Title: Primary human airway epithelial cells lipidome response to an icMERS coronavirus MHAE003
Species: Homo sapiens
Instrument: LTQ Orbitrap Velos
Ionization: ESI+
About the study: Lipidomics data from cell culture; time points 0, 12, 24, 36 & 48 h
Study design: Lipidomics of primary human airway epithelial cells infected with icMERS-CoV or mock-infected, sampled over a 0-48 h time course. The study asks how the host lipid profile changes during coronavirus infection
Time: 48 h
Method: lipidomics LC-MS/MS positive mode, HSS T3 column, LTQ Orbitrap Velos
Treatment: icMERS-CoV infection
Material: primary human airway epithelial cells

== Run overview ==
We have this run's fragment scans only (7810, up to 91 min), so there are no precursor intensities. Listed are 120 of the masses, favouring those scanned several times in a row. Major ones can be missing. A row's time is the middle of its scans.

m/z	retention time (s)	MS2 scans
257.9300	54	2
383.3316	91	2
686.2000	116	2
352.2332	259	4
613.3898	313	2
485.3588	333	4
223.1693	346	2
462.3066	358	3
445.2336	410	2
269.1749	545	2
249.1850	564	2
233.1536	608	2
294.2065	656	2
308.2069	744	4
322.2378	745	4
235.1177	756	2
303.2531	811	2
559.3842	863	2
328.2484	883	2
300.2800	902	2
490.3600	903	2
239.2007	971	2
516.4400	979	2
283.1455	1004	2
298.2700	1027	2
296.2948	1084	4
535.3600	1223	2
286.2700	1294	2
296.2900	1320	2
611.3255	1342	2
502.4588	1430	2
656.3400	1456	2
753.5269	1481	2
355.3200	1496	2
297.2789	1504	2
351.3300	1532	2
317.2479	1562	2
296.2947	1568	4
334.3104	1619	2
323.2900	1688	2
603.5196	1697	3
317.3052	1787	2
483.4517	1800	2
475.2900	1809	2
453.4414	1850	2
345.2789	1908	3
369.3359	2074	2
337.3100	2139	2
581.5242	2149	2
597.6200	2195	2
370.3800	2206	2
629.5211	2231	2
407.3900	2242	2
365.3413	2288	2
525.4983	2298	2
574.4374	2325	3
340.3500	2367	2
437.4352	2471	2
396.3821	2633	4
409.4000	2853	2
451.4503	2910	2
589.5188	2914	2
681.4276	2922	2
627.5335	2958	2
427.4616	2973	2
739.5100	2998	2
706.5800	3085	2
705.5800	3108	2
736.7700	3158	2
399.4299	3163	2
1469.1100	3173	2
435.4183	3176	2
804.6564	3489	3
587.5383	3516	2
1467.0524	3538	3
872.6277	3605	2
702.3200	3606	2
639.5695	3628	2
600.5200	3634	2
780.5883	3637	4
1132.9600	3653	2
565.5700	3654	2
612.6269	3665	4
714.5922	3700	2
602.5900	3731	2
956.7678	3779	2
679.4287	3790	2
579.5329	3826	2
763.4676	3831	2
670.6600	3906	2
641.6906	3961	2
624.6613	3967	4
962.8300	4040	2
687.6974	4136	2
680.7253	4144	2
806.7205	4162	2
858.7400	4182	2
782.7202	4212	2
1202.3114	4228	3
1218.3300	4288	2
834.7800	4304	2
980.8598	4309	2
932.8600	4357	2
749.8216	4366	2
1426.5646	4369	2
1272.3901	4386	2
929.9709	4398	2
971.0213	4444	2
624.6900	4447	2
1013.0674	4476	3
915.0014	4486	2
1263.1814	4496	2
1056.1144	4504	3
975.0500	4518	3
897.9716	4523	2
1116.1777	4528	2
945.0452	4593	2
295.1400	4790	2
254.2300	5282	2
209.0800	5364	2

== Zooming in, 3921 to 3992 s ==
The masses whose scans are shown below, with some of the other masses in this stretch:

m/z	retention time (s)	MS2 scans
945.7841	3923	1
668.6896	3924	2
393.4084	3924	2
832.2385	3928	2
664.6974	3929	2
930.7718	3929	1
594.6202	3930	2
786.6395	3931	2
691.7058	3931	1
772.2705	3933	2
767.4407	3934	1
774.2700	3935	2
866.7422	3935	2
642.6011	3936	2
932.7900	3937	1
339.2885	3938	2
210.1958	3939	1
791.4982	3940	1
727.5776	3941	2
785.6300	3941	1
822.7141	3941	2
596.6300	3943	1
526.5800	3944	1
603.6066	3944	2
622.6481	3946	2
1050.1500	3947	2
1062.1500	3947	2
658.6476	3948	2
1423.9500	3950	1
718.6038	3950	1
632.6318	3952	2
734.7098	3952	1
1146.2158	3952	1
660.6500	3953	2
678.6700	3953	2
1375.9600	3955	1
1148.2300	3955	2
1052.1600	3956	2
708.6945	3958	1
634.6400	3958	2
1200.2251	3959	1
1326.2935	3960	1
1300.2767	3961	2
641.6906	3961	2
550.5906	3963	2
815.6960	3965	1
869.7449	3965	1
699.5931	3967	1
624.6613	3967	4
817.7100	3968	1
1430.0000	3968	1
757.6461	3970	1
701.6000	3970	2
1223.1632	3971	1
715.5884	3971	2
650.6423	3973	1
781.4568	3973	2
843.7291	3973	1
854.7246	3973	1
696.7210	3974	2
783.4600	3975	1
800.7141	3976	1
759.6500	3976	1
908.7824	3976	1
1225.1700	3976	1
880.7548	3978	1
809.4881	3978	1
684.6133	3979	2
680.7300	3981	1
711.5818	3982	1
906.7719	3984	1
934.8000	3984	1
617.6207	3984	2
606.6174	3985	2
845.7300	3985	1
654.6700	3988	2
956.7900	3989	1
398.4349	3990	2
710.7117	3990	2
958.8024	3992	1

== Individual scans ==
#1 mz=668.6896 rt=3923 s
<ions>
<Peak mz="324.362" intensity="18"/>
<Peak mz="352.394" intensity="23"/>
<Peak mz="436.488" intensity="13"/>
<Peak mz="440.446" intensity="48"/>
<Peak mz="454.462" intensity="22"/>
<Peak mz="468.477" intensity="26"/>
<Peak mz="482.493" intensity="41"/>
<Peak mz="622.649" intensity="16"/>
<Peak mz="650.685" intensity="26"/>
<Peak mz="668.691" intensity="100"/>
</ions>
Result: Ion formula probably C43H90NO3+.
Peak assignments: 324.362 C22H46N+; 352.394 C24H50N+; 436.488 C30H62N+; 440.446 C28H58NO2+; 454.462 C29H60NO2+; 468.477 C30H62NO2+; 482.493 C31H64NO2+ (C12H26O lost); 622.649 C41H84NO2+ (C2H6O lost); 650.685 C43H88NO2+ (H2O lost); 668.691 C43H90NO3+ precursor

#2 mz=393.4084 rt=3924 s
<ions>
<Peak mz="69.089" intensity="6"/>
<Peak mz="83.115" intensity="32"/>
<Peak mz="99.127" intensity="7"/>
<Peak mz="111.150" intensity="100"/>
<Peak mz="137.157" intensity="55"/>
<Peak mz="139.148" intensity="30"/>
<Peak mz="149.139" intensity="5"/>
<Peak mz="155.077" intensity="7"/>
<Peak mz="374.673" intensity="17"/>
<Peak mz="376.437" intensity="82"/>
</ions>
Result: Composition C27H53O+; not identified further. A better scan would help confirm this. Some main peaks are unassigned, so the spectrum may be mixed.

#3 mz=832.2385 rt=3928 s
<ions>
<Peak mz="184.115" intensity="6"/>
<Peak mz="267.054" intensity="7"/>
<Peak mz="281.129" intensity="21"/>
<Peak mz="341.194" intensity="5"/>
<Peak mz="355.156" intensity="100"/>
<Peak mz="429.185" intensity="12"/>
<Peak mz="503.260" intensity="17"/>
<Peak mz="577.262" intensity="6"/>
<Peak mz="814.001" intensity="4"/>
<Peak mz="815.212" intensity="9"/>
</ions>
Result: Reads as siloxane background ion. A better scan would help confirm this.

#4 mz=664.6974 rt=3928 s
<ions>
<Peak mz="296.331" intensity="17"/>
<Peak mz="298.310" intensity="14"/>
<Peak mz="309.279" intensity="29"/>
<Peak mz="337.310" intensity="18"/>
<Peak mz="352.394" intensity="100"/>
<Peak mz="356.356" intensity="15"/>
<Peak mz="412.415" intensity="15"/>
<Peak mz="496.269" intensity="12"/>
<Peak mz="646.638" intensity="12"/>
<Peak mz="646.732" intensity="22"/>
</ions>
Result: Tentative formulas, best first: C44H90NO2+ 0.29.

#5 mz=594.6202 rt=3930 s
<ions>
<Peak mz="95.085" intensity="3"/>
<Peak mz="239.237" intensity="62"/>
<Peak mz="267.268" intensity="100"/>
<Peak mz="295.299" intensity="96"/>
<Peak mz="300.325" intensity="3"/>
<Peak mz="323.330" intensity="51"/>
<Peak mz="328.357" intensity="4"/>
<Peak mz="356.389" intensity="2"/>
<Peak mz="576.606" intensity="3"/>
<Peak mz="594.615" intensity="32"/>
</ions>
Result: Reads as inorganic or metal-containing ion. A better scan would help confirm this.

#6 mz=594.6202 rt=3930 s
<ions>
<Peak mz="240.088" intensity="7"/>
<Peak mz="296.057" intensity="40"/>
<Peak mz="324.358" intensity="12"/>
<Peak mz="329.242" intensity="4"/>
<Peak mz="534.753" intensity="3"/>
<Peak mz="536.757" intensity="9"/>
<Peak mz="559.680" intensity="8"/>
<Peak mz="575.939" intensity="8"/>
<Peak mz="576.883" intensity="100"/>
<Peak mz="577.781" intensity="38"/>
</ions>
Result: Reads as inorganic or metal-containing ion. A better scan would help confirm this.

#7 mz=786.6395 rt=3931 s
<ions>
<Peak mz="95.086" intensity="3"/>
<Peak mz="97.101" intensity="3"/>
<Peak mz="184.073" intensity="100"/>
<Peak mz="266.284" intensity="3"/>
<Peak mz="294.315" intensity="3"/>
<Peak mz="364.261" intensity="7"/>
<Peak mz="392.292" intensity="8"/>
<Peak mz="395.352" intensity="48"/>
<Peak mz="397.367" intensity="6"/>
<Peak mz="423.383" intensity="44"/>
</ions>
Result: Composition C45H89NO7P+; not identified further. Class: Glycerophospholipids.
Peak assignments: 184.073 C5H15NO4P+; 395.352 C25H47O3+; 397.367 C25H49O3+; 423.383 C27H51O3+

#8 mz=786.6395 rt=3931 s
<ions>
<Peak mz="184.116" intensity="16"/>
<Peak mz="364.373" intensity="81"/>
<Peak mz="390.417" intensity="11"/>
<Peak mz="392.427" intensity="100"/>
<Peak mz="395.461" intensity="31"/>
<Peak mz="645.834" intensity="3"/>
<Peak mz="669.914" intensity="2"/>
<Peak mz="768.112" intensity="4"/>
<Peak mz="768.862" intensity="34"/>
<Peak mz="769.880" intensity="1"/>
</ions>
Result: Composition C45H89NO7P+; not identified further. A better scan would help confirm this.

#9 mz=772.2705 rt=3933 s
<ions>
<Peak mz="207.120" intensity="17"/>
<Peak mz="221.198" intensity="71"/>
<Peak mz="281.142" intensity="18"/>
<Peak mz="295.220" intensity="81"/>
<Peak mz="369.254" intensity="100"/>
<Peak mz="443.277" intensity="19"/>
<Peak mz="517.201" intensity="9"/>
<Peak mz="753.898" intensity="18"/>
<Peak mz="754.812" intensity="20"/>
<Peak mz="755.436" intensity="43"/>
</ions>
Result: Reads as siloxane background ion. A better scan would help confirm this.

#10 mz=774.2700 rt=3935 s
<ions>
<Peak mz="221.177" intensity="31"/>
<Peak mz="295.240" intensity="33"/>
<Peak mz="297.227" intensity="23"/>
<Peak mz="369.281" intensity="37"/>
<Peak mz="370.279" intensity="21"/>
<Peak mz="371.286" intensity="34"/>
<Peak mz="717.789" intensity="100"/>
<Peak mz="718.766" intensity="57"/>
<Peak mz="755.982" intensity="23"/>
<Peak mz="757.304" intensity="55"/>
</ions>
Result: Reads as siloxane background ion. A better scan would help confirm this.

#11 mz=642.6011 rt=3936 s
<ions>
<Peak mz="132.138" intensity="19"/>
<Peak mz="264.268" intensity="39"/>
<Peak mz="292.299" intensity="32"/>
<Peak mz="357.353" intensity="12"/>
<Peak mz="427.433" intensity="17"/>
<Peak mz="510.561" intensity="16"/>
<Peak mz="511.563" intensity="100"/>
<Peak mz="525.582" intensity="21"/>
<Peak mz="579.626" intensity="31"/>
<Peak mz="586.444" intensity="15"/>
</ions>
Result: Ion formula probably C39H80NO5+.

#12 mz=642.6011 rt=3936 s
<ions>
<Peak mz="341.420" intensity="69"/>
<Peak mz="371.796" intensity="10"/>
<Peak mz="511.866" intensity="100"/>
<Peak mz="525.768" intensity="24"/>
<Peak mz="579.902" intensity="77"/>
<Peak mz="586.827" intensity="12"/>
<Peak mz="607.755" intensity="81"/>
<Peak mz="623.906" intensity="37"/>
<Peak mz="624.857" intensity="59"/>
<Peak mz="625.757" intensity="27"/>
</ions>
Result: Ion formula probably C39H80NO5+. Some main peaks are unassigned, so the spectrum may be mixed.

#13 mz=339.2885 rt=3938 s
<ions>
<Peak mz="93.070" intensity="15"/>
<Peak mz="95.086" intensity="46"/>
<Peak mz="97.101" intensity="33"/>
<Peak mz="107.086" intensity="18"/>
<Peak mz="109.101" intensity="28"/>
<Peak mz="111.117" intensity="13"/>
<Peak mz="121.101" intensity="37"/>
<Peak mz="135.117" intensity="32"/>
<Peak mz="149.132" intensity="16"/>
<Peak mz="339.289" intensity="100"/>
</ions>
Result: Composition C21H39O3+; not identified further.
Peak assignments: 93.070 C7H9+; 95.086 C7H11+; 97.101 C7H13+; 107.086 C8H11+; 109.101 C8H13+; 111.117 C8H15+; 121.101 C9H13+; 135.117 C10H15+; 149.132 C11H17+ (C10H22O3 lost); 339.289 C21H39O3+ precursor

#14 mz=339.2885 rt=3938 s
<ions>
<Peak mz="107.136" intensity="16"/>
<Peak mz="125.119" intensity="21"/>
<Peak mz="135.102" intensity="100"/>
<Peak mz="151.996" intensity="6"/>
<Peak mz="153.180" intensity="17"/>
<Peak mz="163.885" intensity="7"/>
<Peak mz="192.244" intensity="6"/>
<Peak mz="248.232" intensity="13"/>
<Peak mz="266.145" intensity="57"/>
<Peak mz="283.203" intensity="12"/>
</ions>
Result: Ion formula probably C21H39O3+. Some main peaks are unassigned, so the spectrum may be mixed.

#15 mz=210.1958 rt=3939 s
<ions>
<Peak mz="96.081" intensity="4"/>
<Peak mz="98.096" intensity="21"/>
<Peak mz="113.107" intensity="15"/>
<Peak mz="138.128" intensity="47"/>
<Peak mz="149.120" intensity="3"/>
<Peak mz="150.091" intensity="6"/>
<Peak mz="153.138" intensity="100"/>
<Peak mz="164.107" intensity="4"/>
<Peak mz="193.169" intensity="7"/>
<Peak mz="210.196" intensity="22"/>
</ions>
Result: Likely formula C12H23N3 ([M+H]+, ion C12H24N3+).
Peak assignments: 96.081 C6H10N+ (C6H14N2 lost); 98.096 C6H12N+ (C6H12N2 lost); 113.107 C6H13N2+ (C6H11N lost); 138.128 C9H16N+ (C3H8N2 lost); 153.138 C9H17N2+ (C3H7N lost); 193.169 C12H21N2+ (NH3 lost); 210.196 C12H24N3+ precursor

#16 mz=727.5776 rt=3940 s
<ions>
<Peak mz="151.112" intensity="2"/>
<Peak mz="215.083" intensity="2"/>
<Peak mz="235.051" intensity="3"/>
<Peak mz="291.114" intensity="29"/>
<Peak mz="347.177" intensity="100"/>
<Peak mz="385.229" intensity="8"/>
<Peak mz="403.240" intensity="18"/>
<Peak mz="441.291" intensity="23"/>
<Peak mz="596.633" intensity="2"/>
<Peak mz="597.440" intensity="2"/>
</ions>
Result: Tentative formulas, best first: C46H80O4P+ 0.11.

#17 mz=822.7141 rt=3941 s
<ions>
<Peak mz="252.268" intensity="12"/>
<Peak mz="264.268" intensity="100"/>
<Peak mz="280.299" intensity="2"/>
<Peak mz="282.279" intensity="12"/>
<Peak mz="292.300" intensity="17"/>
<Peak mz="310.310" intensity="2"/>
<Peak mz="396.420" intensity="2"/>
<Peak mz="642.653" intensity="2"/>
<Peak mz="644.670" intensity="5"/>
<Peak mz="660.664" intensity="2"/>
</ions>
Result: A weak lead: HexCer 44:1;O2, C50H97NO8, [M+H-H2O]+.
Peak assignments: 252.268 C17H34N+; 264.268 C18H34N+; 282.279 C18H36NO+; 292.300 C20H38N+; 644.670 C44H86NO+ (C6H10O6 lost)

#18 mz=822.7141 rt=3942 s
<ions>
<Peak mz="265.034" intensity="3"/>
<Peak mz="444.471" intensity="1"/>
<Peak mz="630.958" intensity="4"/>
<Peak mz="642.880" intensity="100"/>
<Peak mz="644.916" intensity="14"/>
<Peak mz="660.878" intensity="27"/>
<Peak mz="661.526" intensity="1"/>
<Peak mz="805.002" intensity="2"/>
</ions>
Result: Composition C50H96NO7+; not identified further. A better scan would help confirm this. Some main peaks are unassigned, so the spectrum may be mixed.

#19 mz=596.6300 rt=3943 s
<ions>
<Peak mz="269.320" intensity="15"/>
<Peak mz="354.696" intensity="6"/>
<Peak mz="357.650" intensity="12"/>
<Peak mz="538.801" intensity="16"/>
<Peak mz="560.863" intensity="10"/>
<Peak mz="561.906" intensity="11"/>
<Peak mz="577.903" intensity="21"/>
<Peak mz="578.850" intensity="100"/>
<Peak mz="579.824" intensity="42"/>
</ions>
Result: Reads as inorganic or metal-containing ion. A better scan would help confirm this.

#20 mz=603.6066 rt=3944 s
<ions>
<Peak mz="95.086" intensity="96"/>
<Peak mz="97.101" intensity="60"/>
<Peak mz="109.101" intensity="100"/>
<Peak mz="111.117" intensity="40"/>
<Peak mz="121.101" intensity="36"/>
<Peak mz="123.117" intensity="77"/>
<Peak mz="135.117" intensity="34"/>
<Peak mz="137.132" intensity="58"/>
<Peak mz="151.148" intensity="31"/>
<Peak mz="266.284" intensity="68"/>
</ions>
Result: Tentative formulas, best first: C41H79O2+ 0.53. If C41H79O2+: assigned product ions: 151.148 C11H19+, 137.132 C10H17+, 135.117 C10H15+, 123.117 C9H15+, 121.101 C9H13+, 111.117 C8H15+, 109.101 C8H13+, 97.101 C7H13+, 95.086 C7H11+.

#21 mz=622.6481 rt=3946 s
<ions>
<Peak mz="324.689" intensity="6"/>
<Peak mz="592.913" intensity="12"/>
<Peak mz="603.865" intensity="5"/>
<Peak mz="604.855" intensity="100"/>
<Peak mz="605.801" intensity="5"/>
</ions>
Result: Ion formula probably C41H84NO2+.

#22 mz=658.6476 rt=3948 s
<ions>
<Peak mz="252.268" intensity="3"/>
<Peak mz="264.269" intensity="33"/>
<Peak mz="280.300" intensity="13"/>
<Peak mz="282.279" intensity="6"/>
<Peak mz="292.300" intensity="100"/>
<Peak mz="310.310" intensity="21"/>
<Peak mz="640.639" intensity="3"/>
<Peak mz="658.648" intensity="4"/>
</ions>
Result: ceramide; Cer 44:2;O2; C44H85NO3; [M+H-H2O]+.
Peak assignments: 264.269 C18H34N+; 280.300 C19H38N+; 282.279 C18H36NO+; 292.300 C20H38N+; 310.310 C20H40NO+; 658.648 C44H84NO2+ precursor

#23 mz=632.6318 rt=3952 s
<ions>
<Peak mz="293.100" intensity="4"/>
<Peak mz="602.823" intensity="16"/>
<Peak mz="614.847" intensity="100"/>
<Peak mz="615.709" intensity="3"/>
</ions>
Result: Composition C42H82NO2+; not identified further. A better scan would help confirm this. Some main peaks are unassigned, so the spectrum may be mixed.

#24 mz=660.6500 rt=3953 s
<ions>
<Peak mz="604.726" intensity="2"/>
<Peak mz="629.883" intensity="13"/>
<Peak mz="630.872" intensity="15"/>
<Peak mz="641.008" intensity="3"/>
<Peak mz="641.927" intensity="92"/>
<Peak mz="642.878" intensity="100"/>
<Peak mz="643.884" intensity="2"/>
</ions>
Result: Reads as inorganic or metal-containing ion.

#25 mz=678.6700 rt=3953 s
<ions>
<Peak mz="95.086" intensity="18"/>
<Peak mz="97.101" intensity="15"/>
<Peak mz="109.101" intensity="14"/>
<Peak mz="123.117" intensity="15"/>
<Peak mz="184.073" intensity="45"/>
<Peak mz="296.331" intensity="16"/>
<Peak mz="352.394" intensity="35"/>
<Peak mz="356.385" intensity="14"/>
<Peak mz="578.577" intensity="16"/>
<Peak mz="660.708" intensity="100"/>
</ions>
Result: By mass alone: 123.117 C9H15+, 109.101 C8H13+, 97.101 C7H13+, 95.086 C7H11+.

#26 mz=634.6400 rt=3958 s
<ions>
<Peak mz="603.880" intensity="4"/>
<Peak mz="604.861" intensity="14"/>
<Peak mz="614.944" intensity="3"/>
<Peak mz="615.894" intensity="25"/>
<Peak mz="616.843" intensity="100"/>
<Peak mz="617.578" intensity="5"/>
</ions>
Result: Ion formula probably C42H82NO2+. The selected precursor is its M+2 isotope peak.

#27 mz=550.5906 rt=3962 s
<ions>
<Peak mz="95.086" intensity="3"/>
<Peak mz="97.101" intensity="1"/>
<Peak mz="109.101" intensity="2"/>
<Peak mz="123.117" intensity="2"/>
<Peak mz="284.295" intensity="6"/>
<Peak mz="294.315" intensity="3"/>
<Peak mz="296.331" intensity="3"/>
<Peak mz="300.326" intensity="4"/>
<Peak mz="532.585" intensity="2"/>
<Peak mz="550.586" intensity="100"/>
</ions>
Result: Tentative formulas, best first: C37H76NO+ 0.89. Top candidate: [M+H]+ of C37H75NO. If C37H76NO+: fragment formulas: 532.585 C37H74N+, 300.326 C19H42NO+, 296.331 C20H42N+, 294.315 C20H40N+, 284.295 C18H38NO+, 123.117 C9H15+, 109.101 C8H13+, 97.101 C7H13+, 95.086 C7H11+.

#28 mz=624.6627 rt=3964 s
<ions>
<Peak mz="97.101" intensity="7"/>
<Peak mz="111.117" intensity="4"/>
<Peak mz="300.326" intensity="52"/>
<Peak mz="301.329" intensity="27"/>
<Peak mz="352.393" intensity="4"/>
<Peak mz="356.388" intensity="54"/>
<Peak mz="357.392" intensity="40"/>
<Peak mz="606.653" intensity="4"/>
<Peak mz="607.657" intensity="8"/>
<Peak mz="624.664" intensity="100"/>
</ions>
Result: By mass alone: 111.117 C8H15+, 97.101 C7H13+.

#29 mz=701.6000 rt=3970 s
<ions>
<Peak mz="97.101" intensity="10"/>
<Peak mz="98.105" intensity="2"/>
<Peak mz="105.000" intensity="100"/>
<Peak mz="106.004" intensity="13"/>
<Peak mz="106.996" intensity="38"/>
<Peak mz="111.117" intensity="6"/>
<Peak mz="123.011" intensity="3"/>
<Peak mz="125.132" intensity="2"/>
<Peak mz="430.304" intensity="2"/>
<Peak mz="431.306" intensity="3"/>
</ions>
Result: By mass alone: 111.117 C8H15+, 97.101 C7H13+.

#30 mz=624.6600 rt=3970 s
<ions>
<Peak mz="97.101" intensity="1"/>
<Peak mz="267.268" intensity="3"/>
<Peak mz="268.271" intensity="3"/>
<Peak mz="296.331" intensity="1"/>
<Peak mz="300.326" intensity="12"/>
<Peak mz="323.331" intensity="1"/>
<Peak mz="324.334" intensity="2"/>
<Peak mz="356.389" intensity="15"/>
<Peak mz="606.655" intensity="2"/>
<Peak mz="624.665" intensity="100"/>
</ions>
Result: By mass alone: 97.101 C7H13+. Tentative formulas, best first: C41H86NO2+ 0.40.

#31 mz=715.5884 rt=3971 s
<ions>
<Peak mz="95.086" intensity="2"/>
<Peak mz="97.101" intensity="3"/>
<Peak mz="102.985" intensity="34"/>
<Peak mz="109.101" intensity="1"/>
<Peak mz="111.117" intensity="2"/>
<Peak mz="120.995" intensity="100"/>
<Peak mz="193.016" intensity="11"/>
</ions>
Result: Tentative formulas, best first: C42H83O6S+ 0.09.

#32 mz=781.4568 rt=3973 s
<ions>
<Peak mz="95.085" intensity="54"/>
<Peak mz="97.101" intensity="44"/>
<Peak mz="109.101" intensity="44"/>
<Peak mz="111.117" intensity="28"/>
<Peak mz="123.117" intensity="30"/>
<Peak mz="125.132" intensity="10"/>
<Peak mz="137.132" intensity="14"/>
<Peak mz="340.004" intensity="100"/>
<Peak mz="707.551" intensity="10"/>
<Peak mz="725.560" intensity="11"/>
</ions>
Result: By mass alone: 137.132 C10H17+, 125.132 C9H17+, 123.117 C9H15+, 111.117 C8H15+, 109.101 C8H13+, 97.101 C7H13+, 95.085 C7H11+.

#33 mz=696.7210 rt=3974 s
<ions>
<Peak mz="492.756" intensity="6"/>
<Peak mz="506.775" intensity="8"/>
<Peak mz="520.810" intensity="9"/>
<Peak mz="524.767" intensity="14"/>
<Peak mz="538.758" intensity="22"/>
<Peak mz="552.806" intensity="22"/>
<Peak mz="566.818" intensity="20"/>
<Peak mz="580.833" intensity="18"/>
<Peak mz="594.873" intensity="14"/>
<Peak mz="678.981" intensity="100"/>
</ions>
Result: Reads as inorganic or metal-containing ion. A better scan would help confirm this.

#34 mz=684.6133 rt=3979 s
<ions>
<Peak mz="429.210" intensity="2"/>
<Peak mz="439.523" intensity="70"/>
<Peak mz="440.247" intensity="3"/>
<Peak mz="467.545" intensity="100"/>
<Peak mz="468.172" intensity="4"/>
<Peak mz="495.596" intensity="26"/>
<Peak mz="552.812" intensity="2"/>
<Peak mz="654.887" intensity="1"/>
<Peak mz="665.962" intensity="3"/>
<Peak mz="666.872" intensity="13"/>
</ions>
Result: Composition C41H82NO6+; not identified further. A better scan would help confirm this.

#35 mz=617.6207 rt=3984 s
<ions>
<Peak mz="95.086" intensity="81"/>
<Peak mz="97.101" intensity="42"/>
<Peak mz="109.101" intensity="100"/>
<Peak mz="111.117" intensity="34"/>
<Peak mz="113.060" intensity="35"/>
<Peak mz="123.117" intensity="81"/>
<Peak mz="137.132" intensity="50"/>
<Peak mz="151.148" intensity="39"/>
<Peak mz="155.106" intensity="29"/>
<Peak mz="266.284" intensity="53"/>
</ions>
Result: Tentative formulas, best first: C42H81O2+ 0.60. If C42H81O2+: fragment formulas: 155.106 C9H15O2+, 151.148 C11H19+, 137.132 C10H17+, 123.117 C9H15+, 113.060 C6H9O2+, 111.117 C8H15+, 109.101 C8H13+, 97.101 C7H13+, 95.086 C7H11+.

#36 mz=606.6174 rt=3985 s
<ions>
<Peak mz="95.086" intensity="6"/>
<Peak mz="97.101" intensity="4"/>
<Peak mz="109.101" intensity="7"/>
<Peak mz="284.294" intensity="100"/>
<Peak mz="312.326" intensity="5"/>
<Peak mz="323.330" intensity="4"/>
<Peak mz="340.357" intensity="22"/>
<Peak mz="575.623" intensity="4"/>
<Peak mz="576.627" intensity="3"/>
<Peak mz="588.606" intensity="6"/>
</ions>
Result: Likely formula C40H79NO2 ([M+H]+, ion C40H80NO2+).
Structure candidates for C40H79NO2 [M+H]+, most likely first: 0.14 N-octadecanoyldocosanamide, CCCCCCCCCCCCCCCCCCCCCC(=O)NC(=O)CCCCCCCCCCCCCCCCC; 0.06 N-[(E,2S,3R)-3-hydroxyoctadec-4-en-2-yl]docosanamide, CCCCCCCCCCCCCC=CC(O)C(C)NC(=O)CCCCCCCCCCCCCCCCCCCCC; 0.03 CCCCCCCCCCCCCC=CCC(CO)NC(=O)CCCCCCCCCCCCCCCCCCCCC (in silico); 0.77 other
Peak assignments: 95.086 C7H11+; 97.101 C7H13+; 109.101 C8H13+; 284.294 C18H38NO+; 312.326 C20H42NO+; 340.357 C22H46NO+; 588.606 C40H78NO+ (H2O lost)

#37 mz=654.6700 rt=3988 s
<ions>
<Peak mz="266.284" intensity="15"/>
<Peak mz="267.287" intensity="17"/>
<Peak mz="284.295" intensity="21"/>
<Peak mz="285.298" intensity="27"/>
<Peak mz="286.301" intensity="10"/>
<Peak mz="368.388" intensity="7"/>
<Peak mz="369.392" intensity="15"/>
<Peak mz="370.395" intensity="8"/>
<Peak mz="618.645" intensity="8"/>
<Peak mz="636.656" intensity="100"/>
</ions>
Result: Reads as inorganic or metal-containing ion. A better scan would help confirm this.

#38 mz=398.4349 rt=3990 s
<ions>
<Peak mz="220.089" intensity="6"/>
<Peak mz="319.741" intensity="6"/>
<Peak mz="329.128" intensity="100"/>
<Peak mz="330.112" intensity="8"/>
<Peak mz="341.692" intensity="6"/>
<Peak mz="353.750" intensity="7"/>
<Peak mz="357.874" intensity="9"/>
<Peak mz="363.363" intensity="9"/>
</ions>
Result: Composition C26H56NO+; not identified further. A better scan would help confirm this. Some main peaks are unassigned, so the spectrum may be mixed.

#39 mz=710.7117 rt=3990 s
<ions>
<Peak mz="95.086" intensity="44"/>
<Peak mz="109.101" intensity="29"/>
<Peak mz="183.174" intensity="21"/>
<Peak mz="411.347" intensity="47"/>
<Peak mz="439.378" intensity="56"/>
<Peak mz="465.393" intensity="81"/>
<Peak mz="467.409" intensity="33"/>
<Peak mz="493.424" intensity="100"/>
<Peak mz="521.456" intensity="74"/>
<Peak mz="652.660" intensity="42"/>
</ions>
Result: By mass alone: 109.101 C8H13+, 95.086 C7H11+.

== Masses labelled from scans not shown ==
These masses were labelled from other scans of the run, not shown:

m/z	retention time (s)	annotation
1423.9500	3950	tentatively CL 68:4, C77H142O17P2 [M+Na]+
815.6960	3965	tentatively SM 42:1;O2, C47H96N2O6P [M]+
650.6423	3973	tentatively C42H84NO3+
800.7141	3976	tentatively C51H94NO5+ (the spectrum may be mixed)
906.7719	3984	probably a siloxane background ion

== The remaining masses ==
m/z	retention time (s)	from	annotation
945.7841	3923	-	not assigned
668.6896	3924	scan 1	tentatively C43H90NO3+
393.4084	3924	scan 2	probably C27H53O+ (the spectrum may be mixed)
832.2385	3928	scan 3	probably a siloxane background ion
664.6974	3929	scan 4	not assigned
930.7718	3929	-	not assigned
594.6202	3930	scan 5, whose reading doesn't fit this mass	not assigned
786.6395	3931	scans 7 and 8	C45H89NO7P+
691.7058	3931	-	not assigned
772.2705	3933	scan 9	probably a siloxane background ion
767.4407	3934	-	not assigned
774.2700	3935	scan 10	probably a siloxane background ion
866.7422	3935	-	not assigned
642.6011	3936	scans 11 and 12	tentatively C39H80NO5+
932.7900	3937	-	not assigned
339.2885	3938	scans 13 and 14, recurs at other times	C21H39O3+ (perhaps background, or a peak's tail)
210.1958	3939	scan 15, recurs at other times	probably C12H23N3 [M+H]+ (perhaps background, or a peak's tail)
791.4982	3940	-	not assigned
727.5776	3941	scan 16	not assigned
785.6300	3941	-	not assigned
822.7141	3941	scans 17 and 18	tentatively HexCer 44:1;O2, C50H97NO8 [M+H-H2O]+
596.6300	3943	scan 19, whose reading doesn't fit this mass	not assigned
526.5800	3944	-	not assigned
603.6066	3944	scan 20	not assigned
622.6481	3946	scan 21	tentatively C41H84NO2+
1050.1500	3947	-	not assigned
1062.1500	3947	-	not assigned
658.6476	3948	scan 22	Cer 44:2;O2, C44H85NO3 [M+H-H2O]+
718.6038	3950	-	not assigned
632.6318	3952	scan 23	probably C42H82NO2+ (the spectrum may be mixed)
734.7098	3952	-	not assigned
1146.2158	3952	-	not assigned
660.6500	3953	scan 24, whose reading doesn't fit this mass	not assigned
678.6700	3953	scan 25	not assigned
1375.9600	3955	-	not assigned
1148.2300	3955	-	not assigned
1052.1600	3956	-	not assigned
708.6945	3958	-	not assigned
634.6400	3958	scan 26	perhaps an isotope peak of C42H82NO2+
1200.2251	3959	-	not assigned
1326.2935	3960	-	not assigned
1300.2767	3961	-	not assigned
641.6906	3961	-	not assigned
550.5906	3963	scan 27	not assigned
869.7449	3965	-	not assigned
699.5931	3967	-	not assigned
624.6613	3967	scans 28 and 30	not assigned
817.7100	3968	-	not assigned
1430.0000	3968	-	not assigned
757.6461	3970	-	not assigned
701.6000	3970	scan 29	not assigned
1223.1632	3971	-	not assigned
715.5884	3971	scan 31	not assigned
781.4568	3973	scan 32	not assigned
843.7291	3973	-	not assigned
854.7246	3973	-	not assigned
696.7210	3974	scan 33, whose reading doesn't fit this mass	not assigned
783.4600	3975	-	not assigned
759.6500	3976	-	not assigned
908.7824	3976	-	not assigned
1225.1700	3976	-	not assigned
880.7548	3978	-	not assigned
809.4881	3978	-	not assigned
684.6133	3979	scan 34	probably C41H82NO6+
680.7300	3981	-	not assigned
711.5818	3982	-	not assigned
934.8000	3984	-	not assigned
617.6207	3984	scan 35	not assigned
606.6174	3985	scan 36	probably C40H79NO2 [M+H]+
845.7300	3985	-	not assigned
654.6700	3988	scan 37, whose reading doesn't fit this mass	not assigned
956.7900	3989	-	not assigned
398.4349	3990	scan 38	probably C26H56NO+ (the spectrum may be mixed)
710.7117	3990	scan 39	not assigned
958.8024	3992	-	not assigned